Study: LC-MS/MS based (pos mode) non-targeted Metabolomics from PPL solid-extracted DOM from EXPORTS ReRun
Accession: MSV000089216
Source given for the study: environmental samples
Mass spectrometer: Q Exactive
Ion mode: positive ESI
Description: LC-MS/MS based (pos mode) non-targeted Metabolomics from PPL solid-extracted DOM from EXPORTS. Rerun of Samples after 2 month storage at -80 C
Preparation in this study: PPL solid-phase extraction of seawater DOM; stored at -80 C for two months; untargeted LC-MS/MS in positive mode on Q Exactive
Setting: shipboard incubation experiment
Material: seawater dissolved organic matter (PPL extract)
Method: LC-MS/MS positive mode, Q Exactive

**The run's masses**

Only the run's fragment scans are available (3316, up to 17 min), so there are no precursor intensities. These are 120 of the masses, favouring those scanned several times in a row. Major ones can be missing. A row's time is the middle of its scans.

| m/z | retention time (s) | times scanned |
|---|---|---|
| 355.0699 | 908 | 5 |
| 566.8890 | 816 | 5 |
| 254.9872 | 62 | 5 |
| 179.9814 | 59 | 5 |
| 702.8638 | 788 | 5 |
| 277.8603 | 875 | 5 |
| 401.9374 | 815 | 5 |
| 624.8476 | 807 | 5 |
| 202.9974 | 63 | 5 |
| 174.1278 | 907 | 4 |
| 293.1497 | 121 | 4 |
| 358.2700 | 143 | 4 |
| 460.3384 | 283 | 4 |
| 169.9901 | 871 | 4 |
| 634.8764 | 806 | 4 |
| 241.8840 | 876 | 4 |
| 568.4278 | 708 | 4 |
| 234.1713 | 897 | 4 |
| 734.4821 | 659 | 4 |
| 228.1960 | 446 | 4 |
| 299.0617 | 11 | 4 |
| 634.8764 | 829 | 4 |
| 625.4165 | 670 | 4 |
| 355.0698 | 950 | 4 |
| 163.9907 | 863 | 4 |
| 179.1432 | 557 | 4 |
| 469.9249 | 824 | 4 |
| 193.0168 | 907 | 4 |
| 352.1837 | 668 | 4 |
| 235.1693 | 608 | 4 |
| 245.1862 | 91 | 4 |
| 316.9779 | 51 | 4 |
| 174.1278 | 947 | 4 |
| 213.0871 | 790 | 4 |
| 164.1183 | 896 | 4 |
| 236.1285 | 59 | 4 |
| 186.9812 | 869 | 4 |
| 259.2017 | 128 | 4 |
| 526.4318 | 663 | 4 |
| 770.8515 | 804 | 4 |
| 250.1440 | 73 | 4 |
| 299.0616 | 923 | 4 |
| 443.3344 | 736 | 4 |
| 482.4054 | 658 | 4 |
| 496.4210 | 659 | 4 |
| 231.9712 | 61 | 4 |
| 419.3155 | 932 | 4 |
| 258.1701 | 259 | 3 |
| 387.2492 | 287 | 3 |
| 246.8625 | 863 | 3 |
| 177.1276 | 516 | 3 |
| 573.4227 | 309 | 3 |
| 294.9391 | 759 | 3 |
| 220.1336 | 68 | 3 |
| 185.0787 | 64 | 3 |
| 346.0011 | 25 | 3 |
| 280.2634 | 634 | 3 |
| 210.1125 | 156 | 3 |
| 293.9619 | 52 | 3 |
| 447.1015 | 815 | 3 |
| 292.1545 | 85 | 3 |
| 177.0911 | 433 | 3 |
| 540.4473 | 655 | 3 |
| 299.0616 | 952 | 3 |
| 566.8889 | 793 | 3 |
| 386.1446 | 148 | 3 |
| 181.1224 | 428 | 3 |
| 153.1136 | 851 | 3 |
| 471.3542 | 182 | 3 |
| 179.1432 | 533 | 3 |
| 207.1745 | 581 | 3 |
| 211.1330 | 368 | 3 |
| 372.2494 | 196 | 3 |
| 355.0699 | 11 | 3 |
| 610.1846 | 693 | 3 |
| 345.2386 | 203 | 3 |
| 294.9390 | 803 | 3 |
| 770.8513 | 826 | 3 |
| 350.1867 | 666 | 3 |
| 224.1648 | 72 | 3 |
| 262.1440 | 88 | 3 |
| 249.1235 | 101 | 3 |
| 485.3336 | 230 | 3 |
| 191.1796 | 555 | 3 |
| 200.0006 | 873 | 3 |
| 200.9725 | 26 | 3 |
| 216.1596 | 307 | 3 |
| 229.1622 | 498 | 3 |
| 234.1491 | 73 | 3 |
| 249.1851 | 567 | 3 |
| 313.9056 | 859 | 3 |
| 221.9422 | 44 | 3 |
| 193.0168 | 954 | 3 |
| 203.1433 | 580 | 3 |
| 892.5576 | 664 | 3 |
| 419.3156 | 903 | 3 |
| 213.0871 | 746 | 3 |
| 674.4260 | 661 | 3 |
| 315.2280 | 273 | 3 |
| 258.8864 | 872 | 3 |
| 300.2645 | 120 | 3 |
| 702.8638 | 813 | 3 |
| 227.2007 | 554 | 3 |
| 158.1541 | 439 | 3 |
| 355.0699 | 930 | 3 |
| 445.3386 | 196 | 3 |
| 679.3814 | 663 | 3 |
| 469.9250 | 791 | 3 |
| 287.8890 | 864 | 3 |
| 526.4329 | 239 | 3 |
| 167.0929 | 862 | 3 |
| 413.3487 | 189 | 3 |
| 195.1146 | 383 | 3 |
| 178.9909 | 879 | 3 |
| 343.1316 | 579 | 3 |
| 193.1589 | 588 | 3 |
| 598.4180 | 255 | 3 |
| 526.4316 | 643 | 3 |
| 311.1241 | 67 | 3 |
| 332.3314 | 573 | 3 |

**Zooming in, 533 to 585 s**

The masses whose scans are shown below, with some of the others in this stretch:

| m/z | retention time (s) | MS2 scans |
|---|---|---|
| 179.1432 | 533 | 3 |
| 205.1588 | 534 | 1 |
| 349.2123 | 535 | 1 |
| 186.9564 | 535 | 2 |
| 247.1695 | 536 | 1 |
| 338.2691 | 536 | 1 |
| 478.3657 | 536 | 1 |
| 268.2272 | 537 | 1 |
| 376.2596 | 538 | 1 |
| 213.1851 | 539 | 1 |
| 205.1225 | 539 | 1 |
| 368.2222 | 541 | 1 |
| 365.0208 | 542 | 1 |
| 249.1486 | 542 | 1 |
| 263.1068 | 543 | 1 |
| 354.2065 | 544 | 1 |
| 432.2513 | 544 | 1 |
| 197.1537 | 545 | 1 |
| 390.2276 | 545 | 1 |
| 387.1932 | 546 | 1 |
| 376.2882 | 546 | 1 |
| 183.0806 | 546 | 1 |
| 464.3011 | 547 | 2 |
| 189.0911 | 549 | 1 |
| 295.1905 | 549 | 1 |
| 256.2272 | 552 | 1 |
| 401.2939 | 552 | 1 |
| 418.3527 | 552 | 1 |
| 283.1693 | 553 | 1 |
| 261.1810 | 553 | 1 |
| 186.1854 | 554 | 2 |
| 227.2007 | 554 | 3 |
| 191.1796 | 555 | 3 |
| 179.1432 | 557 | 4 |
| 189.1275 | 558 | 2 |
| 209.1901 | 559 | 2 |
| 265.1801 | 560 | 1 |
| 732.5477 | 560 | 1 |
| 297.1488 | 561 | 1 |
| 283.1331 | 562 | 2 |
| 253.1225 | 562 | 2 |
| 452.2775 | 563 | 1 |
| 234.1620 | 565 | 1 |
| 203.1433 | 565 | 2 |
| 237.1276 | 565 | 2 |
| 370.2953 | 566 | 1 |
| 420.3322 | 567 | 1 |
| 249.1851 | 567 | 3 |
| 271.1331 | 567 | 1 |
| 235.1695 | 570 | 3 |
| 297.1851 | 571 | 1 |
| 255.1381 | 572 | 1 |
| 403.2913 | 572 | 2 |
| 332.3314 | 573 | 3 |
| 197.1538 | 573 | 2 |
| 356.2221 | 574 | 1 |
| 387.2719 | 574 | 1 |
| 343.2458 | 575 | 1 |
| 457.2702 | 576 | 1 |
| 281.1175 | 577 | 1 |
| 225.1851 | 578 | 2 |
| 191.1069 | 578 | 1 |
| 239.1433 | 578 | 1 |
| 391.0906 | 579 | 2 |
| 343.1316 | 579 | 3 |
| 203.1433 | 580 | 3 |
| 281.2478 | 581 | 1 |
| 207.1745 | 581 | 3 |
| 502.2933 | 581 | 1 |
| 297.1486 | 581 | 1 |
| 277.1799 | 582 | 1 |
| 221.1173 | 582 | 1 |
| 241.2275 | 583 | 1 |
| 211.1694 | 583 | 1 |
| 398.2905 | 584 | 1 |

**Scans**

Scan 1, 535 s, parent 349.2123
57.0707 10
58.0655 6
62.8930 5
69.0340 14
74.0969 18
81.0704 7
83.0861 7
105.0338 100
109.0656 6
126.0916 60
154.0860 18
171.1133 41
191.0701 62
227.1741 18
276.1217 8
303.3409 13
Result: C19H29N2O4+; most likely C19H28N2O4 as [M+H]+. No structure assigned. Estimated probability 0.95.
Peak formulas, by exact mass: m/z 57.0707 C4H9+ | m/z 58.0655 C3H8N+ | m/z 69.0340 C4H5O+ | m/z 74.0969 C4H12N+ | m/z 81.0704 C6H9+ | m/z 83.0861 C6H11+ | m/z 105.0338 C7H5O+ | m/z 109.0656 C7H9O+ | m/z 126.0916 C7H12NO+ | m/z 154.0860 C8H12NO2+ | m/z 171.1133 C8H15N2O2+ | m/z 191.0701 C11H11O3+

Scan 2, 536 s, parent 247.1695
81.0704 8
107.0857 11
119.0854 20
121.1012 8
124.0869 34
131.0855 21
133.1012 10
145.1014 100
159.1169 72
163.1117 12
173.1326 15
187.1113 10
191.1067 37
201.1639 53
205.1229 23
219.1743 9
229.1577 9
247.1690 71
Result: The ion is C16H23O2+. Estimated probability 1.00.
Peak formulas, by exact mass: m/z 81.0704 C6H9+ | m/z 107.0857 C8H11+ | m/z 119.0854 C9H11+ | m/z 121.1012 C9H13+ | m/z 131.0855 C10H11+ | m/z 133.1012 C10H13+ | m/z 145.1014 C11H13+ | m/z 159.1169 C12H15+ loss of C4H8O2 | m/z 163.1117 C11H15O+ loss of C5H8O | m/z 173.1326 C13H17+ loss of C3H6O2 | m/z 191.1067 C12H15O2+ loss of C4H8 | m/z 201.1639 C15H21+ loss of CH2O2 | m/z 205.1229 C13H17O2+ loss of C3H6 | m/z 219.1743 C15H23O+ loss of CO | m/z 247.1690 C16H23O2+ (precursor)

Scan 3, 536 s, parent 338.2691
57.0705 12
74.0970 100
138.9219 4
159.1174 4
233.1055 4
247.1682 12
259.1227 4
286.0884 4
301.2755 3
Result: The ion is C20H36NO3+. Estimated probability 0.99.
Peak formulas, by exact mass: m/z 57.0705 C4H9+ | m/z 74.0970 C4H12N+ | m/z 159.1174 C12H15+

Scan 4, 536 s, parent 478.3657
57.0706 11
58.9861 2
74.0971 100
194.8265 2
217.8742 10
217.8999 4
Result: By mass alone: 74.0971 C4H12N+. Ranked ion formulas (unconfirmed): C25H53NO5P+, score 0.17.

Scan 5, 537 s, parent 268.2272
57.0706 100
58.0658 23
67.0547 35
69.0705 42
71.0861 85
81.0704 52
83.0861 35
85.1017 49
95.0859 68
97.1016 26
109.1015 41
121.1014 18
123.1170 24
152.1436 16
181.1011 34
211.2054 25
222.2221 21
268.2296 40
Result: The ion is C16H30NO2+. Estimated probability 1.00.
Peak formulas, by exact mass: m/z 57.0706 C4H9+ | m/z 58.0658 C3H8N+ | m/z 67.0547 C5H7+ | m/z 69.0705 C5H9+ | m/z 71.0861 C5H11+ | m/z 81.0704 C6H9+ | m/z 83.0861 C6H11+ | m/z 85.1017 C6H13+ | m/z 95.0859 C7H11+ | m/z 97.1016 C7H13+ | m/z 109.1015 C8H13+ | m/z 121.1014 C9H13+ | m/z 123.1170 C9H15+ | m/z 152.1436 C10H18N+ | m/z 211.2054 C14H27O+ loss of C2H3NO | m/z 222.2221 C15H28N+ loss of CH2O2 | m/z 268.2296 C16H30NO2+ (precursor)

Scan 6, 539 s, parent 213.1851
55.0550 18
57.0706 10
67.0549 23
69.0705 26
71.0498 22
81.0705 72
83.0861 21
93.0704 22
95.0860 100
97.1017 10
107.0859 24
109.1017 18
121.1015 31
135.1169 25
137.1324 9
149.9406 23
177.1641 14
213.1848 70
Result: C13H25O2+; most likely C13H24O2 as [M+H]+. No structure assigned. Estimated probability 0.90.
Peak formulas, by exact mass: m/z 55.0550 C4H7+ | m/z 57.0706 C4H9+ | m/z 67.0549 C5H7+ | m/z 69.0705 C5H9+ | m/z 71.0498 C4H7O+ | m/z 81.0705 C6H9+ | m/z 83.0861 C6H11+ | m/z 93.0704 C7H9+ | m/z 95.0860 C7H11+ | m/z 97.1017 C7H13+ | m/z 107.0859 C8H11+ | m/z 109.1017 C8H13+ | m/z 135.1169 C10H15+ | m/z 137.1324 C10H17+ loss of C3H8O2 | m/z 177.1641 C13H21+ loss of 2 H2O | m/z 213.1848 C13H25O2+ (precursor)

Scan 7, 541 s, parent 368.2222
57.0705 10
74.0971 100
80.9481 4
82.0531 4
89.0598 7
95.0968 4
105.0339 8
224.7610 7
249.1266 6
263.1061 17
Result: Tentative composition C23H30NO3+. Estimated probability 0.77.
Peak formulas, by exact mass: m/z 57.0705 C4H9+ | m/z 74.0971 C4H12N+ | m/z 105.0339 C7H5O+

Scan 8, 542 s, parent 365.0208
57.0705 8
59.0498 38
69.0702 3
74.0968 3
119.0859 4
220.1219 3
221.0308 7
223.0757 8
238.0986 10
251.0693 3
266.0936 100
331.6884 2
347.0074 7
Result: By mass alone: 59.0498 C3H7O+, 57.0705 C4H9+.

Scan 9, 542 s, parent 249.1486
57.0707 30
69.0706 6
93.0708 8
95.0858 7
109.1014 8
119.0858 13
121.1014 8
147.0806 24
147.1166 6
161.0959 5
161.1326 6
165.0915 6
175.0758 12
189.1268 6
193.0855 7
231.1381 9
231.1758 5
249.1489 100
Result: The ion is C15H21O3+. Estimated probability 1.00.
Peak formulas, by exact mass: m/z 57.0707 C4H9+ | m/z 69.0706 C5H9+ | m/z 93.0708 C7H9+ | m/z 95.0858 C7H11+ | m/z 109.1014 C8H13+ | m/z 119.0858 C9H11+ | m/z 121.1014 C9H13+ | m/z 147.0806 C10H11O+ | m/z 147.1166 C11H15+ | m/z 161.0959 C11H13O+ loss of C4H8O2 | m/z 161.1326 C12H17+ loss of C3H4O3 | m/z 165.0915 C10H13O2+ loss of C5H8O | m/z 175.0758 C11H11O2+ loss of C4H10O | m/z 231.1381 C15H19O2+ loss of H2O | m/z 249.1489 C15H21O3+ (precursor)

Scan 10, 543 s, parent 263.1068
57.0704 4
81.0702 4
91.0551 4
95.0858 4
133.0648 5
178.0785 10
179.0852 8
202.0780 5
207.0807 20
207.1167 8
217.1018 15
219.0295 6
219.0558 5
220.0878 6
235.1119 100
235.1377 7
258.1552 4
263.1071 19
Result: The ion is C18H15O2+. Estimated probability 0.99.
Peak formulas, by exact mass: m/z 91.0551 C7H7+ | m/z 133.0648 C9H9O+ | m/z 178.0785 C14H10+• | m/z 179.0852 C14H11+ loss of C4H4O2 | m/z 207.0807 C15H11O+ loss of C3H4O | m/z 207.1167 C16H15+ loss of C2O2 | m/z 217.1018 C17H13+ loss of CH2O2 | m/z 235.1119 C17H15O+ loss of CO | m/z 263.1071 C18H15O2+ (precursor)
Ranked candidates for C18H16O3 [M+H-H2O]+: CC(C(=O)O)c1ccc2c(c1)CCc1ccccc1C2=O (0.18) | 2-(8-methylbenzo[b][1]benzoxepin-3-yl)propanoic acid, Cc1ccc2c(c1)C=Cc1cc(C(C)C(=O)O)ccc1O2 (0.08) | CCC(C(=O)O)c1cccc2c(-c3ccccc3)coc12 (in silico) (0.03) | not listed (0.71)

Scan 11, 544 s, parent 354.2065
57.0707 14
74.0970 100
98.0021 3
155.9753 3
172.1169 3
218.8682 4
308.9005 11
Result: Tentative composition C22H28NO3+. Estimated probability 0.76.
Peak formulas, by exact mass: m/z 57.0707 C4H9+ | m/z 74.0970 C4H12N+

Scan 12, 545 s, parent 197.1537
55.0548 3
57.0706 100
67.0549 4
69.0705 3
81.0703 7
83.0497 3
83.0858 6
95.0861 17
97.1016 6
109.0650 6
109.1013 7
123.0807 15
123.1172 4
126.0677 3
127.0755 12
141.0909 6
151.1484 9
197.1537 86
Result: C12H21O2+; most likely C12H20O2 as [M+H]+. No structure assigned. Estimated probability 0.94.
Peak formulas, by exact mass: m/z 57.0706 C4H9+ | m/z 81.0703 C6H9+ | m/z 83.0858 C6H11+ | m/z 95.0861 C7H11+ | m/z 97.1016 C7H13+ | m/z 109.0650 C7H9O+ loss of C5H12O | m/z 109.1013 C8H13+ loss of C4H8O2 | m/z 123.0807 C8H11O+ loss of C4H10O | m/z 127.0755 C7H11O2+ loss of C5H10 | m/z 141.0909 C8H13O2+ loss of C4H8 | m/z 151.1484 C11H19+ loss of CH2O2 | m/z 197.1537 C12H21O2+ (precursor)

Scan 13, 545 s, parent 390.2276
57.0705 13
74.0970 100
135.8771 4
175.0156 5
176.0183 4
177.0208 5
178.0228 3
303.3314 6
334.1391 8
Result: Tentative composition C22H32NO5+. Another ion of the same compound would help confirm this. Estimated probability 0.73.
Peak formulas, by exact mass: m/z 57.0705 C4H9+ | m/z 74.0970 C4H12N+

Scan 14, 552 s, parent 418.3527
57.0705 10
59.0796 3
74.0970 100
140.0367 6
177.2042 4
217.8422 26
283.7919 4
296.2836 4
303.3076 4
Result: By mass alone: 74.0970 C4H12N+, 57.0705 C4H9+. Ranked ion formulas (unconfirmed): C23H48NO5+, score 0.58.

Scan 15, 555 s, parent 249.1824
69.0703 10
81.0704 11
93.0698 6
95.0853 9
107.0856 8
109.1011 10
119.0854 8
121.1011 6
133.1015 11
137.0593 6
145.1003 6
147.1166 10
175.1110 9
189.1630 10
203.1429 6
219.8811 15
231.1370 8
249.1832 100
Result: C14H26NaO2+; most likely C14H26O2 as [M+Na]+. No structure assigned. Another ion of the same compound would help confirm this. Estimated probability 0.89.
Peak formulas, by exact mass: m/z 69.0703 C5H9+ | m/z 81.0704 C6H9+ | m/z 93.0698 C7H9+ | m/z 95.0853 C7H11+ | m/z 107.0856 C8H11+ | m/z 109.1011 C8H13+ | m/z 119.0854 C9H11+ | m/z 121.1011 C9H13+ | m/z 133.1015 C10H13+ | m/z 147.1166 C11H15+ | m/z 249.1832 C14H26NaO2+ (precursor)

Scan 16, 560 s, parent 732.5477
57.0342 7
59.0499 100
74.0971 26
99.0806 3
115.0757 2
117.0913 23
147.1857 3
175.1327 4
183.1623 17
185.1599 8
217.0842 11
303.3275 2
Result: The ion is C36H78NO13+. Estimated probability 0.96. Likely class: Organooxygen compounds.
Peak formulas, by exact mass: m/z 57.0342 C3H5O+ | m/z 59.0499 C3H7O+ | m/z 117.0913 C6H13O2+ | m/z 175.1327 C9H19O3+

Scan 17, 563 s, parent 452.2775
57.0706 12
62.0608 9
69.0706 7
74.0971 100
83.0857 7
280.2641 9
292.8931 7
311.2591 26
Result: C21H43NO7P+; most likely C21H42NO7P as [M+H]+. No structure assigned. Estimated probability 0.97. Likely class: Glycerophospholipids.
Peak formulas, by exact mass: m/z 57.0706 C4H9+ | m/z 62.0608 C2H8NO+ | m/z 69.0706 C5H9+ | m/z 74.0971 C4H12N+ | m/z 83.0857 C6H11+ | m/z 280.2641 C18H34NO+ | m/z 311.2591 C19H35O3+

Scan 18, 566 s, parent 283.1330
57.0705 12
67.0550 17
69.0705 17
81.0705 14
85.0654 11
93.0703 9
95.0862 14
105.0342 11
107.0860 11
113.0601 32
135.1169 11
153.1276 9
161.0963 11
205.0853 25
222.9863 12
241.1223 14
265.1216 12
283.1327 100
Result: The ion is C18H19O3+. Estimated probability 0.98.
Peak formulas, by exact mass: m/z 57.0705 C4H9+ | m/z 67.0550 C5H7+ | m/z 69.0705 C5H9+ | m/z 81.0705 C6H9+ | m/z 85.0654 C5H9O+ | m/z 93.0703 C7H9+ | m/z 95.0862 C7H11+ | m/z 105.0342 C7H5O+ | m/z 107.0860 C8H11+ | m/z 113.0601 C6H9O2+ | m/z 135.1169 C10H15+ | m/z 161.0963 C11H13O+ | m/z 241.1223 C16H17O2+ loss of C2H2O | m/z 283.1327 C18H19O3+ (precursor)

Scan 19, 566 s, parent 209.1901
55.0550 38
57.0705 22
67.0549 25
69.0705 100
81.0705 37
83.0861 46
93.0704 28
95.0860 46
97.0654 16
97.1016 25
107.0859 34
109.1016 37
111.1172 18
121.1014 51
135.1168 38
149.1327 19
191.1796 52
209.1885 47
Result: The ion is C14H25O+. Estimated probability 1.00. Likely class: Fatty Acyls.
Peak formulas, by exact mass: m/z 55.0550 C4H7+ | m/z 57.0705 C4H9+ | m/z 67.0549 C5H7+ | m/z 69.0705 C5H9+ | m/z 81.0705 C6H9+ | m/z 83.0861 C6H11+ | m/z 93.0704 C7H9+ | m/z 95.0860 C7H11+ | m/z 97.0654 C6H9O+ | m/z 97.1016 C7H13+ | m/z 107.0859 C8H11+ | m/z 109.1016 C8H13+ | m/z 111.1172 C8H15+ loss of C6H10O | m/z 121.1014 C9H13+ loss of C5H12O | m/z 135.1168 C10H15+ loss of C4H10O | m/z 149.1327 C11H17+ loss of C3H8O | m/z 191.1796 C14H23+ loss of H2O | m/z 209.1885 C14H25O+ (precursor)

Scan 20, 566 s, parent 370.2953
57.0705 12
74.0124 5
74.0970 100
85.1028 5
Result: The ion is C21H40NO4+. Estimated probability 0.98.
Peak formulas, by exact mass: m/z 57.0705 C4H9+ | m/z 74.0970 C4H12N+

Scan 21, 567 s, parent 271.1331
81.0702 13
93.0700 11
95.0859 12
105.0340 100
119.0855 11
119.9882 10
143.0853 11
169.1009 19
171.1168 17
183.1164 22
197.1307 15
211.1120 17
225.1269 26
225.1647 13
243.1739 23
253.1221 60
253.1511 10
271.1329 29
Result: The ion is C17H19O3+. Estimated probability 0.99.
Peak formulas, by exact mass: m/z 81.0702 C6H9+ | m/z 93.0700 C7H9+ | m/z 95.0859 C7H11+ | m/z 105.0340 C7H5O+ | m/z 119.0855 C9H11+ | m/z 143.0853 C11H11+ | m/z 169.1009 C13H13+ | m/z 171.1168 C13H15+ | m/z 183.1164 C14H15+ loss of C3H4O3 | m/z 211.1120 C15H15O+ loss of C2H4O2 | m/z 271.1329 C17H19O3+ (precursor)

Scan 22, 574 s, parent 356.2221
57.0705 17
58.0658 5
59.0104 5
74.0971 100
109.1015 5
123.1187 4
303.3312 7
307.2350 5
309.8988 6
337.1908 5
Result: The ion is C22H30NO3+. Estimated probability 0.93.
Peak formulas, by exact mass: m/z 57.0705 C4H9+ | m/z 58.0658 C3H8N+ | m/z 74.0971 C4H12N+ | m/z 109.1015 C8H13+

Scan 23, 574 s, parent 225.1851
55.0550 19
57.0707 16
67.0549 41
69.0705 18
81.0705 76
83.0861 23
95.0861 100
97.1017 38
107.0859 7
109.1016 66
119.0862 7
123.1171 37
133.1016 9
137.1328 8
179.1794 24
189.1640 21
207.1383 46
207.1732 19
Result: The ion is C14H25O2+. Estimated probability 1.00.
Peak formulas, by exact mass: m/z 55.0550 C4H7+ | m/z 57.0707 C4H9+ | m/z 67.0549 C5H7+ | m/z 69.0705 C5H9+ | m/z 81.0705 C6H9+ | m/z 83.0861 C6H11+ | m/z 95.0861 C7H11+ | m/z 97.1017 C7H13+ | m/z 107.0859 C8H11+ | m/z 109.1016 C8H13+ | m/z 119.0862 C9H11+ | m/z 123.1171 C9H15+ | m/z 137.1328 C10H17+ loss of C4H8O2 | m/z 179.1794 C13H23+ loss of CH2O2 | m/z 189.1640 C14H21+ loss of 2 H2O

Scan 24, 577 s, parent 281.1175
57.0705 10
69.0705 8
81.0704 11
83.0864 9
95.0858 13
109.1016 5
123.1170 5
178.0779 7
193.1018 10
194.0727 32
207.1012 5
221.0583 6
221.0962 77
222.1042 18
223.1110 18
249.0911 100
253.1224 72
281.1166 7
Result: The ion is C18H17O3+. Estimated probability 0.99.
Peak formulas, by exact mass: m/z 57.0705 C4H9+ | m/z 69.0705 C5H9+ | m/z 81.0704 C6H9+ | m/z 83.0864 C6H11+ | m/z 95.0858 C7H11+ | m/z 193.1018 C15H13+ loss of C3H4O3 | m/z 194.0727 C14H10O+• | m/z 221.0962 C16H13O+ loss of C2H4O2 | m/z 222.1042 C16H14O+• | m/z 249.0911 C17H13O2+ loss of CH4O | m/z 253.1224 C17H17O2+ loss of CO | m/z 281.1166 C18H17O3+ (precursor)

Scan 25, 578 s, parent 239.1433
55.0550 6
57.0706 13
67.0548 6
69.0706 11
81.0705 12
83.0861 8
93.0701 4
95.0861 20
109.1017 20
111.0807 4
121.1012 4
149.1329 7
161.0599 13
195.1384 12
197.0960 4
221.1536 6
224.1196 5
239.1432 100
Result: The ion is C17H19O+. Estimated probability 0.98.
Peak formulas, by exact mass: m/z 55.0550 C4H7+ | m/z 57.0706 C4H9+ | m/z 67.0548 C5H7+ | m/z 69.0706 C5H9+ | m/z 81.0705 C6H9+ | m/z 83.0861 C6H11+ | m/z 93.0701 C7H9+ | m/z 95.0861 C7H11+ | m/z 109.1017 C8H13+ | m/z 111.0807 C7H11O+ | m/z 121.1012 C9H13+ | m/z 197.0960 C14H13O+ loss of C3H6 | m/z 224.1196 C16H16O+• | m/z 239.1432 C17H19O+ (precursor)

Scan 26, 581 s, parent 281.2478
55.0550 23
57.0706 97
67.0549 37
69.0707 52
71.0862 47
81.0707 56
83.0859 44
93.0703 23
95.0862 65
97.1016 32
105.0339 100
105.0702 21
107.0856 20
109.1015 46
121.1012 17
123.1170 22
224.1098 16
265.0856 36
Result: The ion is C18H33O2+. Estimated probability 1.00. Likely class: Fatty Acyls.
Peak formulas, by exact mass: m/z 55.0550 C4H7+ | m/z 57.0706 C4H9+ | m/z 67.0549 C5H7+ | m/z 69.0707 C5H9+ | m/z 71.0862 C5H11+ | m/z 81.0707 C6H9+ | m/z 83.0859 C6H11+ | m/z 93.0703 C7H9+ | m/z 95.0862 C7H11+ | m/z 97.1016 C7H13+ | m/z 105.0702 C8H9+ | m/z 107.0856 C8H11+ | m/z 109.1015 C8H13+ | m/z 121.1012 C9H13+ | m/z 123.1170 C9H15+

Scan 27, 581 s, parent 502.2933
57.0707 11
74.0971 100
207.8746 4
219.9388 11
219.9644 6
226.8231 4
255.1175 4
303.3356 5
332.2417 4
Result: By mass alone: 74.0971 C4H12N+. Ranked ion formulas (unconfirmed): C25H45NO7P+, score 0.46.

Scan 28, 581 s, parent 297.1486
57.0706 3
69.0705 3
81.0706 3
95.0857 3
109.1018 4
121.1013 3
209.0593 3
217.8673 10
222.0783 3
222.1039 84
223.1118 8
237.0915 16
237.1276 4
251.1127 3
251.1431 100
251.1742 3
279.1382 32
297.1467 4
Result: The ion is C19H21O3+. Estimated probability 1.00.
Peak formulas, by exact mass: m/z 222.1039 C16H14O+• | m/z 223.1118 C16H15O+ loss of C3H6O2 | m/z 237.0915 C16H13O2+ loss of C3H8O | m/z 251.1431 C18H19O+ loss of CH2O2 | m/z 279.1382 C19H19O2+ loss of H2O | m/z 297.1467 C19H21O3+ (precursor)

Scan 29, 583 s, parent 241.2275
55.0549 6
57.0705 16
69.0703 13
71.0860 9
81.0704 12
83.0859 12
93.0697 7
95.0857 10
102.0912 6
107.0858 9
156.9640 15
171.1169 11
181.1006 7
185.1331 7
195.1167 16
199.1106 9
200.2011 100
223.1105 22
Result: The ion is C14H29N2O+. Estimated probability 0.95.
Peak formulas, by exact mass: m/z 55.0549 C4H7+ | m/z 57.0705 C4H9+ | m/z 69.0703 C5H9+ | m/z 71.0860 C5H11+ | m/z 81.0704 C6H9+ | m/z 83.0859 C6H11+ | m/z 93.0697 C7H9+ | m/z 95.0857 C7H11+ | m/z 102.0912 C5H12NO+ | m/z 107.0858 C8H11+ | m/z 200.2011 C12H26NO+ loss of C2H3N

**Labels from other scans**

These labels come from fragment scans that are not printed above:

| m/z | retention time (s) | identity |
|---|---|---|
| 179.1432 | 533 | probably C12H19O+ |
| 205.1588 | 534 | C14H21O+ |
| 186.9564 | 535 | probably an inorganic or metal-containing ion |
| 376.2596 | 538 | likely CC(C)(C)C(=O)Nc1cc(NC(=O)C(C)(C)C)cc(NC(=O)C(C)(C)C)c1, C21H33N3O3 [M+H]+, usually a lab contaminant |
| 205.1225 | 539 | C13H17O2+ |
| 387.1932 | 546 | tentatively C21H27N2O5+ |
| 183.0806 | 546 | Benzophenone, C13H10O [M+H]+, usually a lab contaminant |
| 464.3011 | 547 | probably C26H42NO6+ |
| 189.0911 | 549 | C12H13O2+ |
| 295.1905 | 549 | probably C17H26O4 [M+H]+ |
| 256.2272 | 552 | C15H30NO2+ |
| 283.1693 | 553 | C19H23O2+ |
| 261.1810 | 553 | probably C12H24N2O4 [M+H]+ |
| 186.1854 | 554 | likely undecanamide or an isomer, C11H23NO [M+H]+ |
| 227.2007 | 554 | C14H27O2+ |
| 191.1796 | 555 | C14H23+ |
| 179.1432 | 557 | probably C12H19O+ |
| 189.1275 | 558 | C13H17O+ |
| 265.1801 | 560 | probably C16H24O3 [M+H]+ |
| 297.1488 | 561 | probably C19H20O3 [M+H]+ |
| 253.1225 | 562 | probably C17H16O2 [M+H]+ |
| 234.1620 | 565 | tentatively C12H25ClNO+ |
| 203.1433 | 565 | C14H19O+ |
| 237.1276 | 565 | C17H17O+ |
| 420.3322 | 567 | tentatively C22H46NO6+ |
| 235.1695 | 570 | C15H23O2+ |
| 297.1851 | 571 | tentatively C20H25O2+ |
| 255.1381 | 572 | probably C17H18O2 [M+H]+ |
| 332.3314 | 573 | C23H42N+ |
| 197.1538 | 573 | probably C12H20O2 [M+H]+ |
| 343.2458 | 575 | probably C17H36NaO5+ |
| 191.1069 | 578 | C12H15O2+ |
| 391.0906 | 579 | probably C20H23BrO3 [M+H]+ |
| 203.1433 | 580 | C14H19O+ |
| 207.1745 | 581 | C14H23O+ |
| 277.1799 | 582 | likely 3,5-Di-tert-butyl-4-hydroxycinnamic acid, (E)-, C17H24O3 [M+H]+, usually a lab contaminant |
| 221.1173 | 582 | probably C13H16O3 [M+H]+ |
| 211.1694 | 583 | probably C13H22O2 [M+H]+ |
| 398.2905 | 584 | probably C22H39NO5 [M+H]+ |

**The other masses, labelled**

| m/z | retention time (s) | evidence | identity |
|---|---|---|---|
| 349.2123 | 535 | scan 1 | probably C19H28N2O4 [M+H]+ |
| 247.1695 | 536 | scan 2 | C16H23O2+ |
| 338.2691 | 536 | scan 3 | C20H36NO3+ |
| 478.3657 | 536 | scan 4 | not assigned |
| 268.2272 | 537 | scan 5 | C16H30NO2+ |
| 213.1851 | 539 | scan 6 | probably C13H24O2 [M+H]+ |
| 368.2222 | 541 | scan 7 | tentatively C23H30NO3+ |
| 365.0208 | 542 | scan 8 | not assigned |
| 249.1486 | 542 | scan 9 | C15H21O3+ |
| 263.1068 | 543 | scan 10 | C18H15O2+ |
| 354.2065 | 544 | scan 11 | tentatively C22H28NO3+ |
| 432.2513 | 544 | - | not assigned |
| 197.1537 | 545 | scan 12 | probably C12H20O2 [M+H]+ |
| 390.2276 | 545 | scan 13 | tentatively C22H32NO5+ |
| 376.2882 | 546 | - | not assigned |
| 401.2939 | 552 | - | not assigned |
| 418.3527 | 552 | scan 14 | not assigned |
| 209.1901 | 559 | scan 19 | C14H25O+ |
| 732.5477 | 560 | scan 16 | C36H78NO13+ |
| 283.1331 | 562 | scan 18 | C18H19O3+ |
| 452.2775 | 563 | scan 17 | probably C21H42NO7P [M+H]+ |
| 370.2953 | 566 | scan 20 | C21H40NO4+ |
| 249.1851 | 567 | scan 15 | probably C14H26O2 [M+Na]+ |
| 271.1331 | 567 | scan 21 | C17H19O3+ |
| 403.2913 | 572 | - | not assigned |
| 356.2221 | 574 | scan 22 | C22H30NO3+ |
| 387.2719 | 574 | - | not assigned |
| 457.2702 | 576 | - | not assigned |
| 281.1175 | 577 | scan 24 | C18H17O3+ |
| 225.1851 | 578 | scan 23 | C14H25O2+ |
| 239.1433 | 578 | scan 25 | C17H19O+ |
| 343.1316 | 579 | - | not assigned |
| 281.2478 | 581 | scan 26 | C18H33O2+ |
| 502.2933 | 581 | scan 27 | not assigned |
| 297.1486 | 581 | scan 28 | C19H21O3+ |
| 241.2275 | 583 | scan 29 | C14H29N2O+ |